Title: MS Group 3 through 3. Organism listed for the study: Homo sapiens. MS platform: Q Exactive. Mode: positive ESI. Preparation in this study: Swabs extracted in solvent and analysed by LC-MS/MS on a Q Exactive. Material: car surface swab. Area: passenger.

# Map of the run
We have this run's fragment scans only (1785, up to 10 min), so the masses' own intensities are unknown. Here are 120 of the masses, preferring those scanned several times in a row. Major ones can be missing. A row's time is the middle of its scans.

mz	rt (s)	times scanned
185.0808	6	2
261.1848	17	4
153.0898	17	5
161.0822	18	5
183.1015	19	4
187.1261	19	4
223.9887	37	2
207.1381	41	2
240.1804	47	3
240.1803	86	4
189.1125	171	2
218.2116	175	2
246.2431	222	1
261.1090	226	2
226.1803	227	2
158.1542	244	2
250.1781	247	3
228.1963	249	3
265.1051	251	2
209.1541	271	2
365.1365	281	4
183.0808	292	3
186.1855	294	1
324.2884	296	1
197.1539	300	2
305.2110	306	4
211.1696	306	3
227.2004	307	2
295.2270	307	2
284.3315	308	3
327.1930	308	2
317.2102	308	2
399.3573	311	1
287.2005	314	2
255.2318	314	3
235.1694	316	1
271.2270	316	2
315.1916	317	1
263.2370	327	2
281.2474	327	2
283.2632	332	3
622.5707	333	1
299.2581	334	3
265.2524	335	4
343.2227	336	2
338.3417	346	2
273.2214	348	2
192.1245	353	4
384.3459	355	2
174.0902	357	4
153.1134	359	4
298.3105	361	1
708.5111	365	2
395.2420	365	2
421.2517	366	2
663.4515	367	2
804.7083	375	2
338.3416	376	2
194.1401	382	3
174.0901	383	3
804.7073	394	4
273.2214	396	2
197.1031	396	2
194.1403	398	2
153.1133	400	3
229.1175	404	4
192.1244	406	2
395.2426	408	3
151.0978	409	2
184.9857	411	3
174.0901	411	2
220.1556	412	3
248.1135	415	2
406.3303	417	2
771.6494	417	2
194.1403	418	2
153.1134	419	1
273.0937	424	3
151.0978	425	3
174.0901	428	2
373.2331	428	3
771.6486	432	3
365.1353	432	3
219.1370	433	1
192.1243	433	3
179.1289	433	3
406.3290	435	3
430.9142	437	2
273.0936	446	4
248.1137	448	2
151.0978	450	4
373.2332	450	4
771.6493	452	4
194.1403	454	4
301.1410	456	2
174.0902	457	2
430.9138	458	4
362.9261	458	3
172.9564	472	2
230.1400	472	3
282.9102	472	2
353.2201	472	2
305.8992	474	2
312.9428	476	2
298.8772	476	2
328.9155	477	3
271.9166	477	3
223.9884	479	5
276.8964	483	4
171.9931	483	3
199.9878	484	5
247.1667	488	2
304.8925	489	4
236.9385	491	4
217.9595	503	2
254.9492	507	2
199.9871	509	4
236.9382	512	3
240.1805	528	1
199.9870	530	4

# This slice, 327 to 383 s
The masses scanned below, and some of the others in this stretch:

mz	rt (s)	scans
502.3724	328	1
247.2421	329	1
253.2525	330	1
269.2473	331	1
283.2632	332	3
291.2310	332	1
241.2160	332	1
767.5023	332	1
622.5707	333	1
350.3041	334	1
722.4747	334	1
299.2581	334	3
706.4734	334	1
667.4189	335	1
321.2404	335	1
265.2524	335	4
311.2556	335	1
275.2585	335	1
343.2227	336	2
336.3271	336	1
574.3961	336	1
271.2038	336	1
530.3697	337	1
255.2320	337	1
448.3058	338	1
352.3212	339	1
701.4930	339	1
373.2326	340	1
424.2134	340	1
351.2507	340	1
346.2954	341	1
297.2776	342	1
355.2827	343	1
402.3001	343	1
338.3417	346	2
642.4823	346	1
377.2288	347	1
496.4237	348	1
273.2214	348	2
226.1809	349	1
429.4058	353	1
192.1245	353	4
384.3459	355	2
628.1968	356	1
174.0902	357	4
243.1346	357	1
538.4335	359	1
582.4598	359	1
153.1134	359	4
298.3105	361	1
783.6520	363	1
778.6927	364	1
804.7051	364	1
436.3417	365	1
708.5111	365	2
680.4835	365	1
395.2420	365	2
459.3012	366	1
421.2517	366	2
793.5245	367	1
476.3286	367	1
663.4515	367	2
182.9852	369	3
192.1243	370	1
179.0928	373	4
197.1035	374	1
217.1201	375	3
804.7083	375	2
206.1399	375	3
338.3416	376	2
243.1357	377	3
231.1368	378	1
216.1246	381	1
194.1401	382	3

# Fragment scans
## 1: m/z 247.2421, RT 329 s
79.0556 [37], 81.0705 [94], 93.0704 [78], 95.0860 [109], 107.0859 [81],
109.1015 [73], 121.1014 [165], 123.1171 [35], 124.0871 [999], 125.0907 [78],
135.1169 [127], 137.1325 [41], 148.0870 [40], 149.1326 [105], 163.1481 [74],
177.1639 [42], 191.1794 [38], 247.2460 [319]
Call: Ion formula C18H31+; adduct and structure open. Some main peaks are unassigned, so the spectrum may be mixed.

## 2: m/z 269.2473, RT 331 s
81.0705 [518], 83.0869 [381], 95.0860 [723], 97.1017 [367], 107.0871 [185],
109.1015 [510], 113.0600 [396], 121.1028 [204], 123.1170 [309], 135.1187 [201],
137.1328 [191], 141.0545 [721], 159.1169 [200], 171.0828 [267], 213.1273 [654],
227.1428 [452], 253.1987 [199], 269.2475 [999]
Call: Ion formula C17H33O2+; adduct and structure open.

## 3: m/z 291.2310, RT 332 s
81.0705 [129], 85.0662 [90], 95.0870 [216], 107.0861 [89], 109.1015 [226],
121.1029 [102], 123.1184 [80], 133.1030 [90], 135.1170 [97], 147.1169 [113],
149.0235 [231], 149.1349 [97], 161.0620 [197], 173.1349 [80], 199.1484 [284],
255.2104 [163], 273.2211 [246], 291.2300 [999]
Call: Neutral losses: H2O to 273.2211, 2 H2O to 255.2104. Fragments with one fitting formula: 147.1169 C11H15+, 135.1170 C10H15+, 109.1015 C8H13+, 107.0861 C8H11+, 81.0705 C6H9+. No formula scored well. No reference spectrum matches.

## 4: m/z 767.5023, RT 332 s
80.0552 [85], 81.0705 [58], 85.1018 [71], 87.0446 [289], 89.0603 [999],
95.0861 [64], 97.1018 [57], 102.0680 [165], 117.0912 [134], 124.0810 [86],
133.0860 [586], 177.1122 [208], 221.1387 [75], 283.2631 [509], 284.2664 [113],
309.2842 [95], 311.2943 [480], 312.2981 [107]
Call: Fragments with one fitting formula: 97.1018 C7H13+, 95.0861 C7H11+, 89.0603 C4H9O2+, 87.0446 C4H7O2+, 85.1018 C6H13+, 81.0705 C6H9+. Often a marker: 89.0603 (polyethylene glycol unit); isomers are possible. No formula scored well. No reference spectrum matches.

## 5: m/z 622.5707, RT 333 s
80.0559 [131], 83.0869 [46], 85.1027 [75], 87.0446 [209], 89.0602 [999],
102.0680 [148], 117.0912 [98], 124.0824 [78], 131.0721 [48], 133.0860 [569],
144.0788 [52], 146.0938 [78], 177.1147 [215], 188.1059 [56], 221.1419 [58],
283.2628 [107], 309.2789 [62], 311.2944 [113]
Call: Fragments with one fitting formula: 89.0602 C4H9O2+, 87.0446 C4H7O2+. Often a marker: 89.0602 (polyethylene glycol unit); isomers are possible. No formula scored well. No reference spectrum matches.

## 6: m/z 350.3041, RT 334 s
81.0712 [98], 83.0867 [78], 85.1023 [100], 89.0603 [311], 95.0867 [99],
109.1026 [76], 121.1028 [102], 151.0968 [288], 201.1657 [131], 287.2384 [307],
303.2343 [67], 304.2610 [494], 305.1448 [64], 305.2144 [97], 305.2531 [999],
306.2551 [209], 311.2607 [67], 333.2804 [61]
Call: Ion C22H40NO2+, likely [M+NH4]+ of C22H36O2; structure open.

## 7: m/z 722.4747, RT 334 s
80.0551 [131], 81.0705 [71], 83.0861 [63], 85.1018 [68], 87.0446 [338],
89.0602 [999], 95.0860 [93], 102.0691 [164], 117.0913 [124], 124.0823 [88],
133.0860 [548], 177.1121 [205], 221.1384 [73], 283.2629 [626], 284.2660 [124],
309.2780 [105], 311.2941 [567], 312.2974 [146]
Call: Fragments with one fitting formula: 95.0860 C7H11+, 89.0602 C4H9O2+, 87.0446 C4H7O2+, 85.1018 C6H13+, 83.0861 C6H11+, 81.0705 C6H9+. Often a marker: 89.0602 (polyethylene glycol unit); isomers are possible. Ranked ion formulas (unconfirmed): C40H69NO8P+ 0.40. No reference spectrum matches.

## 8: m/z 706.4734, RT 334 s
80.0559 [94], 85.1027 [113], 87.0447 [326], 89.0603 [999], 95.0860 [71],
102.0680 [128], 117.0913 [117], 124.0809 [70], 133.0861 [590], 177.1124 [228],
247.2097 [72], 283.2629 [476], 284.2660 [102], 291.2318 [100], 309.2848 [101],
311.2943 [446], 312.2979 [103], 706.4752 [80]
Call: Ion C36H68NO12+, likely [M+NH4]+ of C36H64O12; structure open. (p = 0.79).
Peaks:
- 87.0447 = C4H7O2+
- 89.0603 = C4H9O2+
- 95.0860 = C7H11+
- 117.0913 = C6H13O2+
- 133.0861 = C6H13O3+
- 177.1124 = C8H17O4+
- 283.2629 = C18H35O2+
- 291.2318 = C19H31O2+
- 311.2943 = C20H39O2+
- 706.4752 = C36H68NO12+ precursor
Chance of each structure for C36H64O12 [M+NH4]+:
- CCCCCCCCCc1ccc(OCCOCCOCCOCCOCCOCCOCCOCCOCCOCCC(=O)O)cc1 0.33
- CCCCCCCCCc1ccc(OCCOCCOCCOCCOCCOCCOCCOCCOCCOCC(=O)OC)cc1 0.11
- CCCCCCCCc1ccc(OCCOCCOCCOCCOCCOCCOCCOCCOCCOCCC(=O)OC)cc1 0.05
- other 0.51

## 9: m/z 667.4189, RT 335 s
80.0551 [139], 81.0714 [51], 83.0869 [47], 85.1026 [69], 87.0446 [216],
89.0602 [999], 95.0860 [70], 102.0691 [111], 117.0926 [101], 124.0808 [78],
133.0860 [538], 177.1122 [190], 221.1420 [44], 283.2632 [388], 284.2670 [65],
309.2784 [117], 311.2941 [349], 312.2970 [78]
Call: Fragments with one fitting formula: 95.0860 C7H11+, 89.0602 C4H9O2+, 87.0446 C4H7O2+. Often a marker: 89.0602 (polyethylene glycol unit); isomers are possible. Ranked ion formulas (unconfirmed): C40H59O8+ 0.25. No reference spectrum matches.

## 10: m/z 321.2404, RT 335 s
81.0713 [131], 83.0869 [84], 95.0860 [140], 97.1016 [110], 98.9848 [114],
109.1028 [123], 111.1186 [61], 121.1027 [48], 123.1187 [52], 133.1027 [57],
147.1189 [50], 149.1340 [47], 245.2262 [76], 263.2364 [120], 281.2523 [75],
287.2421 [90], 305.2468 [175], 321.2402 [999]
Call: Ion formula C18H34NaO3+; adduct and structure open. This ion alone may not settle the call.

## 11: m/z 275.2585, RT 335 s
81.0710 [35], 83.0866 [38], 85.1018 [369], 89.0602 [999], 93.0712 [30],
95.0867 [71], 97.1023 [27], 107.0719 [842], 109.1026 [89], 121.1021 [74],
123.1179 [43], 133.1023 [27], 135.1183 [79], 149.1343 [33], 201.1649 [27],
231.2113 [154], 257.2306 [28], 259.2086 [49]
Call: [M+H]+ of C16H34O3; probably 2-(2-dodecoxyethoxy)ethanol, CCCCCCCCCCCCOCCOCCO or a near isomer. (p = 0.73). Class: Organooxygen compounds.
Peaks:
- 85.1018 = C6H13+
- 95.0867 = C7H11+
- 109.1026 = C8H13+
- 121.1021 = C9H13+
- 123.1179 = C9H15+
- 135.1183 = C10H15+

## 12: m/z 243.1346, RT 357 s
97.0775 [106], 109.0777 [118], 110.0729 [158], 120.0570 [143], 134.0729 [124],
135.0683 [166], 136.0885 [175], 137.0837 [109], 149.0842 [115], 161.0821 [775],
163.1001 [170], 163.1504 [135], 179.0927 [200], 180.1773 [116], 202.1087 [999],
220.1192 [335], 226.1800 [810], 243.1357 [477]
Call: Ion formula C12H15N6+; adduct and structure open. This ion alone may not settle the call.

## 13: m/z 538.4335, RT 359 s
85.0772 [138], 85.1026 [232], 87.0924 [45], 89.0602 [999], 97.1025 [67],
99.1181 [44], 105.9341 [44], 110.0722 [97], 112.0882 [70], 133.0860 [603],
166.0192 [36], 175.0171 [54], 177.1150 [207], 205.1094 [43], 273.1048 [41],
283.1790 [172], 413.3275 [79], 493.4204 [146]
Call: Ion formula probably C28H60NO8+. (p = 0.71).
Peaks:
- 97.1025 = C7H13+
- 99.1181 = C7H15+
- 283.1790 = C15H25NO4+•

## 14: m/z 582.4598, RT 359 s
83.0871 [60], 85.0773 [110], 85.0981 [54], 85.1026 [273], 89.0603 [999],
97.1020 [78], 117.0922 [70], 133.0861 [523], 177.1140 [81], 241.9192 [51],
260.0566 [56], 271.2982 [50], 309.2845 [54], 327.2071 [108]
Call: Ion formula probably C30H64NO9+. This ion alone may not settle the call. (p = 0.51).
Peaks:
- 89.0603 = C4H9O2+
- 97.1020 = C7H13+
- 117.0922 = C6H13O2+
- 133.0861 = C6H13O3+

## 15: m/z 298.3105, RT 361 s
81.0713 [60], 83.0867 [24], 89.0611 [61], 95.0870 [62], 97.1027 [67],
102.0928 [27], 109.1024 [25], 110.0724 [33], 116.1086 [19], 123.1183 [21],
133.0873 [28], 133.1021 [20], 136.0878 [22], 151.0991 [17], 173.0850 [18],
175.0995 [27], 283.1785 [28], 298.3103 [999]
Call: Fragments with one fitting formula: 83.0867 C6H11+. No formula scored well. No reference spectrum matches.

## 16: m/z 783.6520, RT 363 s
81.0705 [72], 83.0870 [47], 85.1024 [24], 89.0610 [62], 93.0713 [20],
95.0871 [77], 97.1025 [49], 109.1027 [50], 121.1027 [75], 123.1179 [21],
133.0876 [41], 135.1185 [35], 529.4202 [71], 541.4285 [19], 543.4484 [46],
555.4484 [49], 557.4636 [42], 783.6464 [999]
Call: Ion formula C48H88NaO6+; adduct and structure open. This ion alone may not settle the call.

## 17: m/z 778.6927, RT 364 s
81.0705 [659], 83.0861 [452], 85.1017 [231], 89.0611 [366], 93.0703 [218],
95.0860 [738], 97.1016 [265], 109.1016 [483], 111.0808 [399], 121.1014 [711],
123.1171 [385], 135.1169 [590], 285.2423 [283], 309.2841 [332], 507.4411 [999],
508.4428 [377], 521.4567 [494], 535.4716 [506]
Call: Level 3: TG 45:2 | C48H88O6 | [M+NH4]+.
Peaks:
- 81.0705 = C6H9+
- 83.0861 = C6H11+
- 85.1017 = C6H13+
- 93.0703 = C7H9+
- 95.0860 = C7H11+
- 97.1016 = C7H13+
- 109.1016 = C8H13+
- 111.0808 = C7H11O+
- 121.1014 = C9H13+
- 123.1171 = C9H15+
- 135.1169 = C10H15+
- 285.2423 = C17H33O3+
- 507.4411 = C32H59O4+
- 521.4567 = C33H61O4+
- 535.4716 = C34H63O4+

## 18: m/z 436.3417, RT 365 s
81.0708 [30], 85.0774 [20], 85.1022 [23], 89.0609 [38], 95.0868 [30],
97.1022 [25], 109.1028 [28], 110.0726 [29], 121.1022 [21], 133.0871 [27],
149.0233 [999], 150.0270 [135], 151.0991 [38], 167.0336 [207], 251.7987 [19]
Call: Ion C26H46NO4+, likely [M+NH4]+ of C26H42O4; structure open. (p = 0.82). Class: Benzene and substituted derivatives.
Peaks:
- 149.0233 = C8H5O3+
- 167.0336 = C8H7O4+
Chance of each structure for C26H42O4 [M+NH4]+:
- Dinonyl phthalate, CCCCCCCCCOC(=O)c1ccccc1C(=O)OCCCCCCCCC 0.10
- dinonan-2-yl benzene-1,3-dicarboxylate, CCCCCCCC(C)OC(=O)c1cccc(C(=O)OC(C)CCCCCCC)c1 0.03
- Di(2,6-dimethyl-4-heptyl) phthalate, CC(C)CC(CC(C)C)OC(=O)c1ccccc1C(=O)OC(CC(C)C)CC(C)C 0.03
- other 0.84

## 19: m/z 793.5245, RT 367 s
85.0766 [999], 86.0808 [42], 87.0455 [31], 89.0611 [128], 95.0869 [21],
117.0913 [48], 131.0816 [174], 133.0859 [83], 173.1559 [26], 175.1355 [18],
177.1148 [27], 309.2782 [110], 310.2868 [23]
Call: Fragments with one fitting formula: 131.0816 C5H11N2O2+, 85.0766 C4H9N2+. No formula scored well. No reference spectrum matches.

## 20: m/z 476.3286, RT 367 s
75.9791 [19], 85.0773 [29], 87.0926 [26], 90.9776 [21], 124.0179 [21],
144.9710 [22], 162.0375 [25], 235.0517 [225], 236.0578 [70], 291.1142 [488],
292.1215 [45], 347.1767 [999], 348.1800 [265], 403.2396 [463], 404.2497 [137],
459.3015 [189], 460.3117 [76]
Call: Tentatively bis(2,4-ditert-butylphenyl) hydrogen phosphite, CC(C)(C)c1ccc(OP(O)Oc2ccc(C(C)(C)C)cc2C(C)(C)C)c(C(C)(C)C)c1 (C28H43O3P, [M+NH4]+). (p = 0.59). Class: Benzene and substituted derivatives.
Peaks:
- 235.0517 = C12H12O3P+
- 291.1142 = C16H20O3P+
- 347.1767 = C20H28O3P+
- 403.2396 = C24H36O3P+ (loss of C4H11N)
- 404.2497 = C24H37O3P+•
- 459.3015 = C28H44O3P+ (loss of NH3)
Chance of each structure for C28H43O3P [M+NH4]+:
- bis(2,4-ditert-butylphenyl) hydrogen phosphite, CC(C)(C)c1ccc(OP(O)Oc2ccc(C(C)(C)C)cc2C(C)(C)C)c(C(C)(C)C)c1 0.59
- other 0.41

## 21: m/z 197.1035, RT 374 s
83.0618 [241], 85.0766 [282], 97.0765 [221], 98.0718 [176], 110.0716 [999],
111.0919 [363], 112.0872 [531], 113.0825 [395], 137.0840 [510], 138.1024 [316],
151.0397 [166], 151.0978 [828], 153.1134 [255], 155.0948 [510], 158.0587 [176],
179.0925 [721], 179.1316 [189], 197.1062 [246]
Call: Ion C8H13N4O2+, likely [M+H]+ of C8H12N4O2; structure open. (p = 0.83).
Peaks:
- 85.0766 = C4H9N2+
- 97.0765 = C5H9N2+
- 98.0718 = C4H8N3+ (loss of C4H5NO2)
- 110.0716 = C5H8N3+ (loss of C3H5NO2)
- 111.0919 = C6H11N2+ (loss of C2H2N2O2)
- 112.0872 = C5H10N3+ (loss of C3H3NO2)
- 113.0825 = C4H9N4+ (loss of C4H4O2)
- 138.1024 = C7H12N3+ (loss of CHNO2)
- 151.0978 = C7H11N4+ (loss of CH2O2)
- 153.1134 = C7H13N4+ (loss of CO2)
- 179.0925 = C8H11N4O+ (loss of H2O)
- 197.1062 = C8H13N4O2+ precursor
Chance of each structure for C8H12N4O2 [M+H]+:
- 2-acetamido-3-(1H-imidazol-5-yl)propanamide, CC(=O)NC(Cc1cnc[nH]1)C(N)=O 0.09
- N-acetyl-2-amino-3-(1H-imidazol-5-yl)propanamide, CC(=O)NC(=O)C(N)Cc1cnc[nH]1 0.06
- CC(=N)NC(Cc1cnc[nH]1)C(=O)O (in silico) 0.03
- other 0.82

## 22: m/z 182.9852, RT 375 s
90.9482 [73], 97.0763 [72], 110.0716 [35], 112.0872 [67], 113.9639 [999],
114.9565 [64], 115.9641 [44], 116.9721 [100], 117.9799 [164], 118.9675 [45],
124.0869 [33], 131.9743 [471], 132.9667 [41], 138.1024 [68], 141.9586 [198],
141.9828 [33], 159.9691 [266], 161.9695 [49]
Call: Reads as inorganic or metal-containing ion. (p = 0.80)

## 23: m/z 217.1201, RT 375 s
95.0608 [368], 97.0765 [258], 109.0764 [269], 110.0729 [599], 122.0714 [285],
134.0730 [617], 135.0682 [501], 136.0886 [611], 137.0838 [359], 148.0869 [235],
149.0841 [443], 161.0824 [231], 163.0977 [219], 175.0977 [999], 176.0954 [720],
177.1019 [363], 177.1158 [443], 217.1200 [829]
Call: Ion formula probably C10H13N6+. The call may need more than this one scan.

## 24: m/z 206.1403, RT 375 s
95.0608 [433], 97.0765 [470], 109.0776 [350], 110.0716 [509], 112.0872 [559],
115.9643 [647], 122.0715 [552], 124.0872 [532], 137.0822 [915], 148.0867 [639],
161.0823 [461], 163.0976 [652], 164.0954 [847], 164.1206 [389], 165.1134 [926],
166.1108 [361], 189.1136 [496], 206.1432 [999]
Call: Neutral losses: NH3 to 189.1136, C2H7N to 161.0823. Fragments with one fitting formula: 148.0867 C8H10N3+, 97.0765 C5H9N2+, 95.0608 C5H7N2+. No formula scored well. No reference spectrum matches.

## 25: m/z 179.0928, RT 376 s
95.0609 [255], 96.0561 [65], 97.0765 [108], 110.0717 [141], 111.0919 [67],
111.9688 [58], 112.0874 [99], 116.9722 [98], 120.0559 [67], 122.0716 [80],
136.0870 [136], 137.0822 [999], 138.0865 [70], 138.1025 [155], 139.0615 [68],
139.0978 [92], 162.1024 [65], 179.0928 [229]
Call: Ion C8H11N4O+, likely [M+H]+ of C8H10N4O; structure open. (p = 0.84).
Peaks:
- 95.0609 = C5H7N2+ (loss of C3H4N2O)
- 96.0561 = C4H6N3+ (loss of C4H5NO)
- 97.0765 = C5H9N2+ (loss of C3H2N2O)
- 110.0717 = C5H8N3+ (loss of C3H3NO)
- 111.0919 = C6H11N2+ (loss of C2N2O)
- 112.0874 = C5H10N3+ (loss of C3HNO)
- 120.0559 = C6H6N3+ (loss of C2H5NO)
- 122.0716 = C6H8N3+ (loss of C2H3NO)
- 136.0870 = C7H10N3+ (loss of HNCO)
- 137.0822 = C6H9N4+ (loss of C2H2O)
- 139.0615 = C5H7N4O+ (loss of C3H4)
- 179.0928 = C8H11N4O+ precursor

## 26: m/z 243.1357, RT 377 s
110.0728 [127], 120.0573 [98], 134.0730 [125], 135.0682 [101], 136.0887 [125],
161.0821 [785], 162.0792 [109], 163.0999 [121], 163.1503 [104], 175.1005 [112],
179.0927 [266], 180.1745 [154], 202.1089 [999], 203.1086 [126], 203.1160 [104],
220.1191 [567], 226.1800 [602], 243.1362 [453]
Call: Ion formula C12H15N6+; adduct and structure open. This ion alone may not settle the call. Some main peaks are unassigned, so the spectrum may be mixed.

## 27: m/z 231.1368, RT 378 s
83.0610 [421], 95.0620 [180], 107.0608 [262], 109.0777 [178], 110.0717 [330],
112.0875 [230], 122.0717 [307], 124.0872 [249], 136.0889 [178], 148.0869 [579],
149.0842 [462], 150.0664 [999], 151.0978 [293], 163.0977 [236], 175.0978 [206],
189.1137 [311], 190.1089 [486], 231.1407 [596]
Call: Fragments with one fitting formula: 148.0869 C8H10N3+, 83.0610 C4H7N2+. No formula scored well. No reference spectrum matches.

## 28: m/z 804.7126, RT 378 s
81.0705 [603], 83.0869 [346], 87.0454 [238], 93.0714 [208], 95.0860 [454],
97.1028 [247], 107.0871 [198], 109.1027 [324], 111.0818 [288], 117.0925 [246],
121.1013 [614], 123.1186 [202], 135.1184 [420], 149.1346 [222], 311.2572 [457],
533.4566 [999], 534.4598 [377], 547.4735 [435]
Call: Fragments with one fitting formula: 121.1013 C9H13+, 111.0818 C7H11O+, 95.0860 C7H11+, 81.0705 C6H9+. No formula scored well. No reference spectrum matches.

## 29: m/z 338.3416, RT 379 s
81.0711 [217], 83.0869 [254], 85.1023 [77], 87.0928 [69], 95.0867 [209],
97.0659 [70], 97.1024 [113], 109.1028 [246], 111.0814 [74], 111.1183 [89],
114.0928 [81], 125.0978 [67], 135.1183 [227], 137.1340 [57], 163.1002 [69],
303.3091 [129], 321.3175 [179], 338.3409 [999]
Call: Ion formula C22H44NO+; adduct and structure open. (p = 1.00). Class: Fatty Acyls.
Peaks:
- 81.0711 = C6H9+
- 85.1023 = C6H13+
- 95.0867 = C7H11+
- 97.0659 = C6H9O+
- 97.1024 = C7H13+
- 111.0814 = C7H11O+
- 111.1183 = C8H15+
- 135.1183 = C10H15+
- 137.1340 = C10H17+
- 321.3175 = C22H41O+ (loss of NH3)
- 338.3409 = C22H44NO+ precursor

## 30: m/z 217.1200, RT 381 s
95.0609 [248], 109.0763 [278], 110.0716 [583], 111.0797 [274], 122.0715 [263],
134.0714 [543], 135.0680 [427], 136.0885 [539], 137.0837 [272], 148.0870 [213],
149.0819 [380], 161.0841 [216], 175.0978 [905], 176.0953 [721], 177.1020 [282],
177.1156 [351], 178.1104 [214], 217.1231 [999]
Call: Fragments with one fitting formula: 148.0870 C8H10N3+, 134.0714 C7H8N3+, 122.0715 C6H8N3+, 109.0763 C6H9N2+, 95.0609 C5H7N2+. No formula scored well. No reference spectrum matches.

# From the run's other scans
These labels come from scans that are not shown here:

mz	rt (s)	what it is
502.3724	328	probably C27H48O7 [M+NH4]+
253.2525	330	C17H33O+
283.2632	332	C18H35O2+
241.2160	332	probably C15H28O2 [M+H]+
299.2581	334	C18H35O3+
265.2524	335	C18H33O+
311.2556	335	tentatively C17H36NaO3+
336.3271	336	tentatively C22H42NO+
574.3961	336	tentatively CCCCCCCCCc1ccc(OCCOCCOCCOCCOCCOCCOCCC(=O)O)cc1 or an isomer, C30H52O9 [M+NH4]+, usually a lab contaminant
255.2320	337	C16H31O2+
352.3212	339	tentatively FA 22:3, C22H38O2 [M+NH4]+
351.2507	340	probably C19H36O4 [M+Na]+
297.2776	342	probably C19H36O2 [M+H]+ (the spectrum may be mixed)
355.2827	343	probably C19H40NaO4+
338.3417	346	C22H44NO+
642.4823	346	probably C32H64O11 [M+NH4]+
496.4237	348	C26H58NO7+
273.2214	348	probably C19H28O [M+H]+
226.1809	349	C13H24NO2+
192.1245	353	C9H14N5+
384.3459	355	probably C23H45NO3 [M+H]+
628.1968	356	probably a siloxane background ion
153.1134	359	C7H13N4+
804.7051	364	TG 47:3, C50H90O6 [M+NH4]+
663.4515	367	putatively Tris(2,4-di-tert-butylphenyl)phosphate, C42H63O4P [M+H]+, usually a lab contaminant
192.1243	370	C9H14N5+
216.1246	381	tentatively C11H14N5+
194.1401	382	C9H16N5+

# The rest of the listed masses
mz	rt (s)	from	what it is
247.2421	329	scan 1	probably C18H31+ (the spectrum may be mixed)
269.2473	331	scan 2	probably C17H33O2+
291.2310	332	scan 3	unknown
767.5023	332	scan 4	unknown
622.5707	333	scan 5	unknown
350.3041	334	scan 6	probably C22H36O2 [M+NH4]+
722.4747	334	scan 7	unknown
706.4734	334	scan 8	probably C36H64O12 [M+NH4]+
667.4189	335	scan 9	unknown
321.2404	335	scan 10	probably C18H34NaO3+
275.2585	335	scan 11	likely 2-(2-dodecoxyethoxy)ethanol or an isomer, C16H34O3 [M+H]+, usually a lab contaminant
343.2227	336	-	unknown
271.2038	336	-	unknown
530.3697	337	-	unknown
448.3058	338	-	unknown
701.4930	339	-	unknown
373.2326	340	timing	probably [M+2Na-H]+ of the molecule that gives 351.2507 (C19H36O4)
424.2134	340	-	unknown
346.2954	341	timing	probably [M+NH4]+ of the molecule that gives 351.2507 (C19H36O4)
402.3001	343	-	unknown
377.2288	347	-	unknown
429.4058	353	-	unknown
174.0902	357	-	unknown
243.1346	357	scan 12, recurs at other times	probably C12H15N6+ (perhaps background, or a peak's tail)
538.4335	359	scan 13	tentatively C28H60NO8+
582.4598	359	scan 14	tentatively C30H64NO9+
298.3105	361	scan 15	unknown
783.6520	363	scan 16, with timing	probably [M+Na]+ of the molecule that gives 778.6927 (TG 45:2)
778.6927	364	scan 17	TG 45:2, C48H88O6 [M+NH4]+
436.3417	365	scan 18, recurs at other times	probably C26H42O4 [M+NH4]+ (perhaps background, or a peak's tail)
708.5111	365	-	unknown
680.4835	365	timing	probably [M+NH4]+ of the molecule that gives 663.4515 (putatively Tris(2,4-di-tert-butylphenyl)phosphate), usually a lab contaminant
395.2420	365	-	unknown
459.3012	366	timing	probably [M+H]+ of the molecule that gives 476.3286 (C28H43O3P), usually a lab contaminant
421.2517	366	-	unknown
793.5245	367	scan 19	unknown
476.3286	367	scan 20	tentatively bis(2,4-ditert-butylphenyl) hydrogen phosphite, C28H43O3P [M+NH4]+, usually a lab contaminant
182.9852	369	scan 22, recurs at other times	probably an inorganic or metal-containing ion (perhaps background, or a peak's tail)
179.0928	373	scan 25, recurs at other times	probably C8H10N4O [M+H]+ (perhaps background, or a peak's tail)
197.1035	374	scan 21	probably C8H12N4O2 [M+H]+
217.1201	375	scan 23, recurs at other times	tentatively C10H13N6+ (perhaps background, or a peak's tail)
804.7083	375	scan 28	unknown
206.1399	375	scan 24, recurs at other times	unknown (perhaps background, or a peak's tail)
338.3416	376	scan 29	C22H44NO+
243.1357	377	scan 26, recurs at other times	probably C12H15N6+ (the spectrum may be mixed) (perhaps background, or a peak's tail)
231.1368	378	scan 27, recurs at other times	unknown (perhaps background, or a peak's tail)

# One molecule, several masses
- At 340 s, 3 masses probably come from one molecule, C19H36O4: 351.2507 [M+Na]+, 346.2954 [M+NH4]+ and 373.2326 [M+2Na-H]+.
- At 364 s, 2 masses probably come from one molecule, TG 45:2 (C48H88O6): 778.6927 [M+NH4]+ and 783.6520 [M+Na]+.
- At 367 s, 2 masses probably come from one molecule, tentatively bis(2,4-ditert-butylphenyl) hydrogen phosphite (C28H43O3P), usually a lab contaminant: 476.3286 [M+NH4]+ and 459.3012 [M+H]+.
- At 367 s, 2 masses probably come from one molecule, putatively Tris(2,4-di-tert-butylphenyl)phosphate (C42H63O4P), usually a lab contaminant: 663.4515 [M+H]+ and 680.4835 [M+NH4]+.